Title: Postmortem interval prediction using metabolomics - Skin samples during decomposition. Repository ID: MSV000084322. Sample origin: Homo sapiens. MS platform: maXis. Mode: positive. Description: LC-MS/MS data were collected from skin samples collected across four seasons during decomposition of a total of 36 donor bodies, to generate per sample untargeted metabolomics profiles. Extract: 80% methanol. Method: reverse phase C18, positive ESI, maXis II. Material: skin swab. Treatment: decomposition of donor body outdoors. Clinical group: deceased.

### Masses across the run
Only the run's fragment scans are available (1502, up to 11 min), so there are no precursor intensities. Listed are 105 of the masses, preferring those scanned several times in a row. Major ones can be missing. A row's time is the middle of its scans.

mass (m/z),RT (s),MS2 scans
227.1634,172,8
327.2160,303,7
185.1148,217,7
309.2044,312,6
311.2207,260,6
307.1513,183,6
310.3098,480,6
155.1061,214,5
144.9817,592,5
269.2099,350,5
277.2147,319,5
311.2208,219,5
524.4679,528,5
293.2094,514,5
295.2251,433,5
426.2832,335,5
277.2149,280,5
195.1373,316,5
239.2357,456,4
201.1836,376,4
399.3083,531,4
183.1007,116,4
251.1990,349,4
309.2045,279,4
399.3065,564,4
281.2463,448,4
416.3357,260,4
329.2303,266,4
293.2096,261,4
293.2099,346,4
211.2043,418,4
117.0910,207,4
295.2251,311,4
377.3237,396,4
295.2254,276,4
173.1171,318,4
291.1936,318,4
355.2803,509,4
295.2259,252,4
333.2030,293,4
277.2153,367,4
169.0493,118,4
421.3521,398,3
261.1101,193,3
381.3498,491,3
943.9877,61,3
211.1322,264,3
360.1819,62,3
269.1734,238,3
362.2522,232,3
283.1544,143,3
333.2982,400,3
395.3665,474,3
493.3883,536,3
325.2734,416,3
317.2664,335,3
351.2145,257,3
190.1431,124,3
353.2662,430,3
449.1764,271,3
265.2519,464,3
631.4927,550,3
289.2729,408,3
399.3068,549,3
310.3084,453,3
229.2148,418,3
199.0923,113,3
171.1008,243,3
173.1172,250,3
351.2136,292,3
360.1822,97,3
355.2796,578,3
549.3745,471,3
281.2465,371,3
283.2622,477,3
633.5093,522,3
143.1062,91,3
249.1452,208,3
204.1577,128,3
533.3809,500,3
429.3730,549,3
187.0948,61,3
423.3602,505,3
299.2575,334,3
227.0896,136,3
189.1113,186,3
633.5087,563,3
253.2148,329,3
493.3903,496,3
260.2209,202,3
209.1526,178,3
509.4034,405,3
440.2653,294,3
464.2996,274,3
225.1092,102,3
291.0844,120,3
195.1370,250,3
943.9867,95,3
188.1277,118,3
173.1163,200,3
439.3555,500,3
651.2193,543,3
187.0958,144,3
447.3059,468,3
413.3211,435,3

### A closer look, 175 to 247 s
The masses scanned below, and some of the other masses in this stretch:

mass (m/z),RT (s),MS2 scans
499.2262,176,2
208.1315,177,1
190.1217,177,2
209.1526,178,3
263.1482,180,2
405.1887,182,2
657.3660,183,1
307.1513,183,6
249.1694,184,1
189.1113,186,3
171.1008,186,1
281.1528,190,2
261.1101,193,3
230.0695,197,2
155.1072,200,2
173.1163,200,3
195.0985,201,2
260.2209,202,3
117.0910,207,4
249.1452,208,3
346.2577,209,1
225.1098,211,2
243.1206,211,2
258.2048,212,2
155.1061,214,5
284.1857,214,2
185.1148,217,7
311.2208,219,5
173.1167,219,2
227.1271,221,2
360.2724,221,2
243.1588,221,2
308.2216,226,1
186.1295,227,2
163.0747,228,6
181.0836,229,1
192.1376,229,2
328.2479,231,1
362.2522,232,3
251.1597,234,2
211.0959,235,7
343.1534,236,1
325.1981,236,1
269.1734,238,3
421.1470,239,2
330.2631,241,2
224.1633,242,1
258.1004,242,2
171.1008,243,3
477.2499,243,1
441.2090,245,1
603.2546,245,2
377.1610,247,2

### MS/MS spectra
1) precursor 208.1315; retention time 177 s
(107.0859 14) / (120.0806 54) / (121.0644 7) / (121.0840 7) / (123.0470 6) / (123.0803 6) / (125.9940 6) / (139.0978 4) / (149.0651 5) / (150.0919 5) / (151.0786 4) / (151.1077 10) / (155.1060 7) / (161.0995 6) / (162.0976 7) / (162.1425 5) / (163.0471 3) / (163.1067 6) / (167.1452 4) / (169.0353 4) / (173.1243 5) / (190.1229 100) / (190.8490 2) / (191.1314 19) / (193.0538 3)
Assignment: Composition C12H18NO2+; not identified further. (p = 0.99).
Fragment ions:
- 107.0859: C8H11+
- 120.0806: C8H10N+ (C4H8O2 lost)
- 121.0644: C8H9O+ (C4H9NO lost)
- 123.0803: C8H11O+ (C4H7NO lost)
- 150.0919: C9H12NO+ (C3H6O lost)
- 155.1060: C9H15O2+ (C3H3N lost)
- 190.1229: C12H16NO+ (H2O lost)

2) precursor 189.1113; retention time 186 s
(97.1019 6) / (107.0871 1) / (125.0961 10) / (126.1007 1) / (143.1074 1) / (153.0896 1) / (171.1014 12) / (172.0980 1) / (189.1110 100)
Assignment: Putatively Azelaic acid (C9H16O4, [M+H]+): O=C(O)CCCCCCCC(=O)O In shorthand, FA 9:1;O2.
Fragment ions:
- 97.1019: C7H13+ (C2H4O4 lost)
- 107.0871: C8H11+
- 125.0961: C8H13O+ (CH2O2 + H2O lost)
- 143.1074: C8H15O2+ (CH2O2 lost)
- 153.0896: C9H13O2+ (2 H2O lost)
- 171.1014: C9H15O3+ (H2O lost)
- 189.1110: precursor

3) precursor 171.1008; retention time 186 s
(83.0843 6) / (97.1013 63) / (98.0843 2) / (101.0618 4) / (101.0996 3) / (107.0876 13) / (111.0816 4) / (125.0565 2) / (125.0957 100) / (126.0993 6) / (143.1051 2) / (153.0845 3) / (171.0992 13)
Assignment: Comes out with scan 2, and the two masses fit one molecule, C9H16O4, as [M+H]+ there and [M+H-H2O]+ here. The ion is then C9H15O3+.
Fragment ions:
- 83.0843: C6H11+ (C3H4O3 lost)
- 97.1013: C7H13+ (C2H2O3 lost)
- 111.0816: C7H11O+ (C2H4O2 lost)
- 125.0957: C8H13O+ (CH2O2 lost)

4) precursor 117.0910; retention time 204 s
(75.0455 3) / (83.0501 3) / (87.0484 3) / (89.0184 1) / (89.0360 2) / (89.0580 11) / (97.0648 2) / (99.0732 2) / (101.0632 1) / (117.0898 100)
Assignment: Ion C6H13O2+, likely [M+H]+ of C6H12O2; structure open. (p = 0.96).
Chance of each structure for C6H12O2 [M+H]+:
- hexanoate, CCCCCC(=O)O, p=0.37
- 4-Methylvaleric acid, CC(C)CCC(=O)O, p=0.07
- 2-Methylvaleric Acid, CCCC(C)C(=O)O, p=0.04
- 2,2-dimethylbutyric acid, CCC(C)(C)C(=O)O, p=0.03
- 2-ethylbutyric acid, CCC(CC)C(=O)O, p=0.03
- not listed, p=0.46
Fragment ions:
- 75.0455: C3H7O2+ (C3H6 lost)
- 83.0501: C5H7O+
- 89.0580: C4H9O2+ (C2H4 lost)
- 117.0898: precursor

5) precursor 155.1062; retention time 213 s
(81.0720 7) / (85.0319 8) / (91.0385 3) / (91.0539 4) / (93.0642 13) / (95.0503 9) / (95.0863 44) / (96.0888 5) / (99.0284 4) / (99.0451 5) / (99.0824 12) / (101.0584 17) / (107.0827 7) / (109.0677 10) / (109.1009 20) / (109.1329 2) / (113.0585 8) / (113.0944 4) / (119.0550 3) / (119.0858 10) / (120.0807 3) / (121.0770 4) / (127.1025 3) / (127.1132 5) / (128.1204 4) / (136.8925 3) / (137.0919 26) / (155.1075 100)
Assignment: Composition C9H15O2+; not identified further. (p = 1.00).
Chance of each structure for C9H14O2 [M+H]+:
- Octahydrocoumarin, trans-(-)-, O=C1CCC2CCCCC2O1, p=0.07
- 5-pentyl-3H-furan-2-one, CCCCCC1=CCC(=O)O1, p=0.06
- 4-methyl-4-prop-1-en-2-yloxan-2-one, C=C(C)C1(C)CCOC(=O)C1, p=0.03
- not listed, p=0.84
Fragment ions:
- 91.0539: C7H7+
- 95.0503: C6H7O+ (C3H8O lost)
- 95.0863: C7H11+ (C2H4O2 lost)
- 99.0451: C5H7O2+ (C4H8 lost)
- 101.0584: C5H9O2+ (C4H6 lost)
- 109.1009: C8H13+ (CH2O2 lost)
- 113.0585: C6H9O2+ (C3H6 lost)
- 113.0944: C7H13O+ (C2H2O lost)
- 119.0858: C9H11+ (2 H2O lost)
- 127.1132: C8H15O+ (CO lost)
- 155.1075: precursor

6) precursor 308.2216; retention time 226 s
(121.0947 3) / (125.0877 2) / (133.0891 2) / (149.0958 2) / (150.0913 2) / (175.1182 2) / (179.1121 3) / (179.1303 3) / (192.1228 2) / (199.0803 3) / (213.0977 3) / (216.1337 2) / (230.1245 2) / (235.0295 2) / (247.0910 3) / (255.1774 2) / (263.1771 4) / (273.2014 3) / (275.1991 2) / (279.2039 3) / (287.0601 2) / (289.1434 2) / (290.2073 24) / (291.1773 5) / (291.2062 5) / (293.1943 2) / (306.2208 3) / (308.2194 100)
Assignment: Composition C18H30NO3+; not identified further. A better scan would help confirm this.

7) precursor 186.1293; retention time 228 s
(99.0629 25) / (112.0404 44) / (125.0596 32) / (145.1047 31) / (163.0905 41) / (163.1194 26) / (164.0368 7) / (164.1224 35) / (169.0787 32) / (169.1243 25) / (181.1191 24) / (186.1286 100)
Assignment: Not annotated.

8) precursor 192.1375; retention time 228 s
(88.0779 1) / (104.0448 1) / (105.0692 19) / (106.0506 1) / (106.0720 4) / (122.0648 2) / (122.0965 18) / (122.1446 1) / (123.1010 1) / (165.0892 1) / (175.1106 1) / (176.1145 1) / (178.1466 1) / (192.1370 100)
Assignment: Ion C12H18NO+, likely [M+H]+ of C12H17NO; structure open. A better scan would help confirm this. (p = 0.92).
Chance of each structure for C12H17NO [M+H]+:
- N-Phenethylisobutyramide, CC(C)C(=O)NCCc1ccccc1, p=0.11
- C4 0 N-Acyl 2-phenylethylamine, CCCC(=O)NCCc1ccccc1, p=0.04
- not listed, p=0.85
Fragment ions:
- 105.0692: C8H9+ (C4H9NO lost)
- 122.0965: C8H12N+ (C4H6O lost)
- 175.1106: C12H15O+ (NH3 lost)
- 192.1370: precursor

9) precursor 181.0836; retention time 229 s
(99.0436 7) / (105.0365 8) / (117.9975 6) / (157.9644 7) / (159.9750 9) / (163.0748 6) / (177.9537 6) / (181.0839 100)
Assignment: Composition C10H13O3+; not identified further. A better scan would help confirm this.

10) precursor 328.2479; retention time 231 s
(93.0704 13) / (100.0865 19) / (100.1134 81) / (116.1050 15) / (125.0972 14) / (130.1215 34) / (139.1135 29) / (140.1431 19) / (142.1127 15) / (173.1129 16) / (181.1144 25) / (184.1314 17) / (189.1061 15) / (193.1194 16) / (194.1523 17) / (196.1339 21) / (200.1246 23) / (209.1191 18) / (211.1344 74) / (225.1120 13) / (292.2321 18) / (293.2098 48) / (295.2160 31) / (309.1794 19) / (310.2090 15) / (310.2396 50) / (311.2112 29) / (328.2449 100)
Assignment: Best ion formula, uncertain: C18H34NO4+. (p = 0.60).
Chance of each structure for C18H33NO4 [M+H]+:
- Curvularide E, CCC1CC(C)C(C(C)(O)C=CC(=O)NC(CO)C(C)CC)O1, p=0.05
- curvularide B, CCC(O)CC(C)C1OC1(C)C=CC(=O)NC(CO)C(C)CC, p=0.04
- CCN(CC)CCOC(=O)C(CC1CCCO1)CC1CCCO1, p=0.04
- not listed, p=0.87
Fragment ions:
- 93.0704: C7H9+
- 100.1134: C6H14N+
- 125.0972: C8H13O+
- 130.1215: C7H16NO+
- 139.1135: C9H15O+
- 140.1431: C9H18N+
- 184.1314: C10H18NO2+
- 194.1523: C12H20NO+
- 196.1339: C11H18NO2+
- 211.1344: C12H19O3+
- 293.2098: C18H29O3+ (H2O + NH3 lost)
- 310.2396: C18H32NO3+ (H2O lost)
- 328.2449: precursor

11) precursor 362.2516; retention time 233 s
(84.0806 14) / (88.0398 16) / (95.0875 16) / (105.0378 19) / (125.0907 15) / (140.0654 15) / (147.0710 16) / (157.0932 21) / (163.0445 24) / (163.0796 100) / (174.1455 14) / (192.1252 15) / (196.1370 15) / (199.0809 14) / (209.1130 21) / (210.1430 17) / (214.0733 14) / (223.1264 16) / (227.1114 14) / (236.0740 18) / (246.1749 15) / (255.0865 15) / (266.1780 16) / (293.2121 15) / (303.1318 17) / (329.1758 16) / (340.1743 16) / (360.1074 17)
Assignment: Small ions: 88.0398 C3H6NO2+, 84.0806 C5H10N+.

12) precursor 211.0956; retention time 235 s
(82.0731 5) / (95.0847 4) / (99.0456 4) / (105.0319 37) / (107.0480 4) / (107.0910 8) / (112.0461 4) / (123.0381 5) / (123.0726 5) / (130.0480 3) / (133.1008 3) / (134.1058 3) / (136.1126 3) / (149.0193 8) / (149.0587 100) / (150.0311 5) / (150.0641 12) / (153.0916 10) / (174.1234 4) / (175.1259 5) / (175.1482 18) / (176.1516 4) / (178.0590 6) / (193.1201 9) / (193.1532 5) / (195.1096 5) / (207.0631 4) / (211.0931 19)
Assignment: Best ion formula, uncertain: C11H15O4+. (p = 0.63).
Chance of each structure for C11H14O4 [M+H]+:
- 2-(2-Hydroxyethoxy)ethyl benzoate, O=C(OCCOCCO)c1ccccc1, p=0.37
- not listed, p=0.63
Fragment ions:
- 95.0847: C7H11+
- 105.0319: C7H5O+
- 149.0587: C9H9O2+ (C2H6O2 lost)
- 153.0916: C9H13O2+ (C2H2O2 lost)

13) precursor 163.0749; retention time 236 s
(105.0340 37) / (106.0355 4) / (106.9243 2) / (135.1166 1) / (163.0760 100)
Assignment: Ion C10H11O2+, likely [M+H]+ of C10H10O2; structure open. (p = 0.86).
Chance of each structure for C10H10O2 [M+H]+:
- Allyl benzoate, C=CCOC(=O)c1ccccc1, p=0.35
- Benzoylacetone, CC(=O)CC(=O)c1ccccc1, p=0.10
- cyclopropyl benzoate, O=C(OC1CC1)c1ccccc1, p=0.04
- not listed, p=0.51
Fragment ions:
- 105.0340: C7H5O+ (C3H6O lost)
- 163.0760: precursor

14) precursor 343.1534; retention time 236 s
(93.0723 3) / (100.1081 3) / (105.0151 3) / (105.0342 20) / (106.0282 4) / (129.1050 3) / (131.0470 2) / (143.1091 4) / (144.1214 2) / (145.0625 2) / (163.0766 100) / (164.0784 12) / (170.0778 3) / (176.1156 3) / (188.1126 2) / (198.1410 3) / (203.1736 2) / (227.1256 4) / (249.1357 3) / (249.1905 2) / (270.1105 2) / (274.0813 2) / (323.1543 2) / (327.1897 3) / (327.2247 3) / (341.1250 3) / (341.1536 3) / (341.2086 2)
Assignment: [M+H]+ of C20H22O5; a weak lead is Di(propylene glycol) dibenzoate, CC(COCC(C)OC(=O)c1ccccc1)OC(=O)c1ccccc1 or something close to it. A better scan would help confirm this. (p = 0.59).
Chance of each structure for C20H22O5 [M+H]+:
- Di(propylene glycol) dibenzoate, CC(COCC(C)OC(=O)c1ccccc1)OC(=O)c1ccccc1, p=0.39
- 2-(2-benzoyloxypropoxy)propyl benzoate, CC(COC(=O)c1ccccc1)OCC(C)OC(=O)c1ccccc1, p=0.17
- 3-(3-benzoyloxypropoxy)propyl benzoate, O=C(OCCCOCCCOC(=O)c1ccccc1)c1ccccc1, p=0.07
- not listed, p=0.37
Fragment ions:
- 105.0342: C7H5O+
- 163.0766: C10H11O2+
- 227.1256: C12H19O4+

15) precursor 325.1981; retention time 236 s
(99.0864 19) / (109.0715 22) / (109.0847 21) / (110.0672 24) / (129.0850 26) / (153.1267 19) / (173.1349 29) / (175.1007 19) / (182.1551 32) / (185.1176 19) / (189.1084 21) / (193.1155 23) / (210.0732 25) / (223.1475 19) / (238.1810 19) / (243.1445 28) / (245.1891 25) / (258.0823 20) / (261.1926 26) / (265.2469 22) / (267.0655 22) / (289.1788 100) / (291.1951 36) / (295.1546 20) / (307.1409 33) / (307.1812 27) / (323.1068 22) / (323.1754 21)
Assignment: Best ion formula, uncertain: C18H29O5+. A better scan would help confirm this. Much of the strong signal is not assigned to this ion.

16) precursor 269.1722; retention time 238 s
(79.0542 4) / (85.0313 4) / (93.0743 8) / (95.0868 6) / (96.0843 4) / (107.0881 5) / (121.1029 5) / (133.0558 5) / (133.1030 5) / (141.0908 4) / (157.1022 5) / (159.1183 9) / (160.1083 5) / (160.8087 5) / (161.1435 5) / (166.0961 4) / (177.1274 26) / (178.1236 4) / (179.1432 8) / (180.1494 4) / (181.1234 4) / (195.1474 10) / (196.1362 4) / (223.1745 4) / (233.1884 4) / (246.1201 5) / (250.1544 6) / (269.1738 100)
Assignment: Best ion formula, uncertain: C15H25O4+. A better scan would help confirm this.

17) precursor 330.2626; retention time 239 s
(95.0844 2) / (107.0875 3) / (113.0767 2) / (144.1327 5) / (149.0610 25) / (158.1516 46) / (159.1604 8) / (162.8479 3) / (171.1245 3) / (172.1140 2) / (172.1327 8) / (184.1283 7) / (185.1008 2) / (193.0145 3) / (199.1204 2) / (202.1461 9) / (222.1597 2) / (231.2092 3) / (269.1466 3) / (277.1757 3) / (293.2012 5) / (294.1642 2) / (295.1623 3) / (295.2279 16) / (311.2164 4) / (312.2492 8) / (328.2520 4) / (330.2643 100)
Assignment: Composition C18H36NO4+; not identified further. A better scan would help confirm this.

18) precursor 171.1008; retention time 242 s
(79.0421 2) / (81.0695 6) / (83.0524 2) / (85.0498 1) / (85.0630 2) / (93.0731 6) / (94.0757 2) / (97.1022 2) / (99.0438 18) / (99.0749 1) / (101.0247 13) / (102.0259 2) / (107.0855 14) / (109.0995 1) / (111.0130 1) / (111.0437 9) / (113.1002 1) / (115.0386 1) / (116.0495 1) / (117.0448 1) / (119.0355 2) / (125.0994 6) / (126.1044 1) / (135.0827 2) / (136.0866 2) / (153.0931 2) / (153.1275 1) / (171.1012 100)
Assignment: Ion C9H15O3+, likely [M+H]+ of C9H14O3; structure open. (p = 0.92).
Fragment ions:
- 81.0695: C6H9+ (C3H6O3 lost)
- 97.1022: C7H13+ (C2H2O3 lost)
- 99.0438: C5H7O2+ (C4H8O lost)
- 101.0247: C4H5O3+ (C5H10 lost)
- 107.0855: C8H11+ (CH2O2 + H2O lost)
- 109.0995: C8H13+ (CH2O3 lost)
- 111.0437: C6H7O2+ (C3H8O lost)
- 115.0386: C5H7O3+ (C4H8 lost)
- 171.1012: precursor

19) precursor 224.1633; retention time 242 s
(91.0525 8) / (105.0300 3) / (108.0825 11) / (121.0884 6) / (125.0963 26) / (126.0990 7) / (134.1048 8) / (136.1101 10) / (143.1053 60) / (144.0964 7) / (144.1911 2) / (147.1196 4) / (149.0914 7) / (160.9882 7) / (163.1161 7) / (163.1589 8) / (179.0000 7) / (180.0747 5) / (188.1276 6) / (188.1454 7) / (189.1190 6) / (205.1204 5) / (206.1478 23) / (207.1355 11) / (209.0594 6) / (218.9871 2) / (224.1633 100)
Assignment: Best ion formula, uncertain: C13H22NO2+. (p = 0.69).
Chance of each structure for C13H21NO2 [M+H]+:
- 2,5-Dimethoxy-4-ethylamphetamine, CCc1cc(OC)c(CC(C)N)cc1OC, p=0.15
- not listed, p=0.85
Fragment ions:
- 91.0525: C7H7+
- 108.0825: C7H10N+
- 125.0963: C8H13O+ (C5H9NO lost)
- 143.1053: C8H15O2+ (C5H7N lost)
- 188.1454: C13H18N+ (2 H2O lost)
- 224.1633: precursor

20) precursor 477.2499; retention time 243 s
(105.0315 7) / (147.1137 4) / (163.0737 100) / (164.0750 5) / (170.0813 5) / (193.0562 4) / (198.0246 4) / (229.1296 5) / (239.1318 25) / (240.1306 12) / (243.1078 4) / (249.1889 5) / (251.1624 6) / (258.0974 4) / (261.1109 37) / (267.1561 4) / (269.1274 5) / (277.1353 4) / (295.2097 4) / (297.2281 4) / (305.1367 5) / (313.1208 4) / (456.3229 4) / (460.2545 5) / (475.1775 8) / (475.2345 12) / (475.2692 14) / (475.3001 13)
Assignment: Ion C26H37O8+, likely [2M+H]+ of C13H18O4; structure open. (p = 0.88). Likely class: Benzene and substituted derivatives. Another ion of the same compound would help confirm this.
Fragment ions:
- 163.0737: C10H11O2+
- 251.1624: C15H23O3+
- 261.1109: C15H17O4+
- 295.2097: C14H31O6+
- 305.1367: C17H21O5+

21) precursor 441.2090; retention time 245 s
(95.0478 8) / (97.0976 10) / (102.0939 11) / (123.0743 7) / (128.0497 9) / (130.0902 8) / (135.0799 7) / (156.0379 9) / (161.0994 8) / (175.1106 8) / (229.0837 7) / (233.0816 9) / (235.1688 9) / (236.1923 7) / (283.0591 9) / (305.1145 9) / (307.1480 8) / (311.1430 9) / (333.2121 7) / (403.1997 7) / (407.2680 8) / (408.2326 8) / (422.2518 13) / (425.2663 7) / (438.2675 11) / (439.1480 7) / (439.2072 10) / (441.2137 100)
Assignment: Best ion formula, uncertain: C20H34NaO9+. Another ion of the same compound would help confirm this.

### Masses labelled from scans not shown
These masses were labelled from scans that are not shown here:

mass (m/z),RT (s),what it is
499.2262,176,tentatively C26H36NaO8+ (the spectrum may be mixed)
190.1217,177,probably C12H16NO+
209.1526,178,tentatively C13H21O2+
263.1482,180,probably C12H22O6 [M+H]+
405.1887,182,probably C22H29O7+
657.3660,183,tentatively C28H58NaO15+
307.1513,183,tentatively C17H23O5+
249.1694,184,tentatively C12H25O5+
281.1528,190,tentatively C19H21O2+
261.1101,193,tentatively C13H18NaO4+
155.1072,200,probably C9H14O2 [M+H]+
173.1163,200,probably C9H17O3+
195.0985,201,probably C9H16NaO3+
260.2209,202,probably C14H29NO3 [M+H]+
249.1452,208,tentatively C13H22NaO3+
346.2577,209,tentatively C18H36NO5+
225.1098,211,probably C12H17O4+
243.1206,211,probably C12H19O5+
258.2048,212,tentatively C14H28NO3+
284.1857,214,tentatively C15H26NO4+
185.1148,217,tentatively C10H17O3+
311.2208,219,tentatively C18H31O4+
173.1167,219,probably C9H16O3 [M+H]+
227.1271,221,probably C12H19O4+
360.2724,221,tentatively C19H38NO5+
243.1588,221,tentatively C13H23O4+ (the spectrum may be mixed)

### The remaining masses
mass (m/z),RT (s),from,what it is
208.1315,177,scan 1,C12H18NO2+
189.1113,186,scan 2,"putatively Azelaic acid, C9H16O4 [M+H]+"
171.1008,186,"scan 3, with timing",probably [M+H-H2O]+ of the molecule that gives 189.1113 (putatively Azelaic acid)
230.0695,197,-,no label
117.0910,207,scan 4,probably C6H12O2 [M+H]+
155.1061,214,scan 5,C9H15O2+
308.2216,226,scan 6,probably C18H30NO3+
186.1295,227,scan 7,no label
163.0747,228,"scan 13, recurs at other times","probably C10H10O2 [M+H]+ (perhaps background, or a peak's tail)"
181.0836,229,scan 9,probably C10H13O3+
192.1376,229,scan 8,probably C12H17NO [M+H]+
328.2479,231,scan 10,tentatively C18H34NO4+
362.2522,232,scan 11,no label
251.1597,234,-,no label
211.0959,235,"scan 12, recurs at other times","tentatively C11H15O4+ (perhaps background, or a peak's tail)"
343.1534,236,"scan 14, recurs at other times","tentatively Di(propylene glycol) dibenzoate or an isomer, C20H22O5 [M+H]+, usually a lab contaminant (perhaps background, or a peak's tail)"
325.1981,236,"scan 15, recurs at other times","tentatively C18H29O5+ (the spectrum may be mixed) (perhaps background, or a peak's tail)"
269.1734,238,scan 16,tentatively C15H25O4+
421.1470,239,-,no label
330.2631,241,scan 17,probably C18H36NO4+
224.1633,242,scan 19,tentatively C13H22NO2+
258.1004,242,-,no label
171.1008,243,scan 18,probably C9H14O3 [M+H]+
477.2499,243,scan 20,probably C13H18O4 [2M+H]+
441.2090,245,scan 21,tentatively C20H34NaO9+
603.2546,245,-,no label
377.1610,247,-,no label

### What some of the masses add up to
- At 186 s, 2 masses probably come from one molecule, putatively Azelaic acid (C9H16O4): 189.1113 [M+H]+ and 171.1008 [M+H-H2O]+.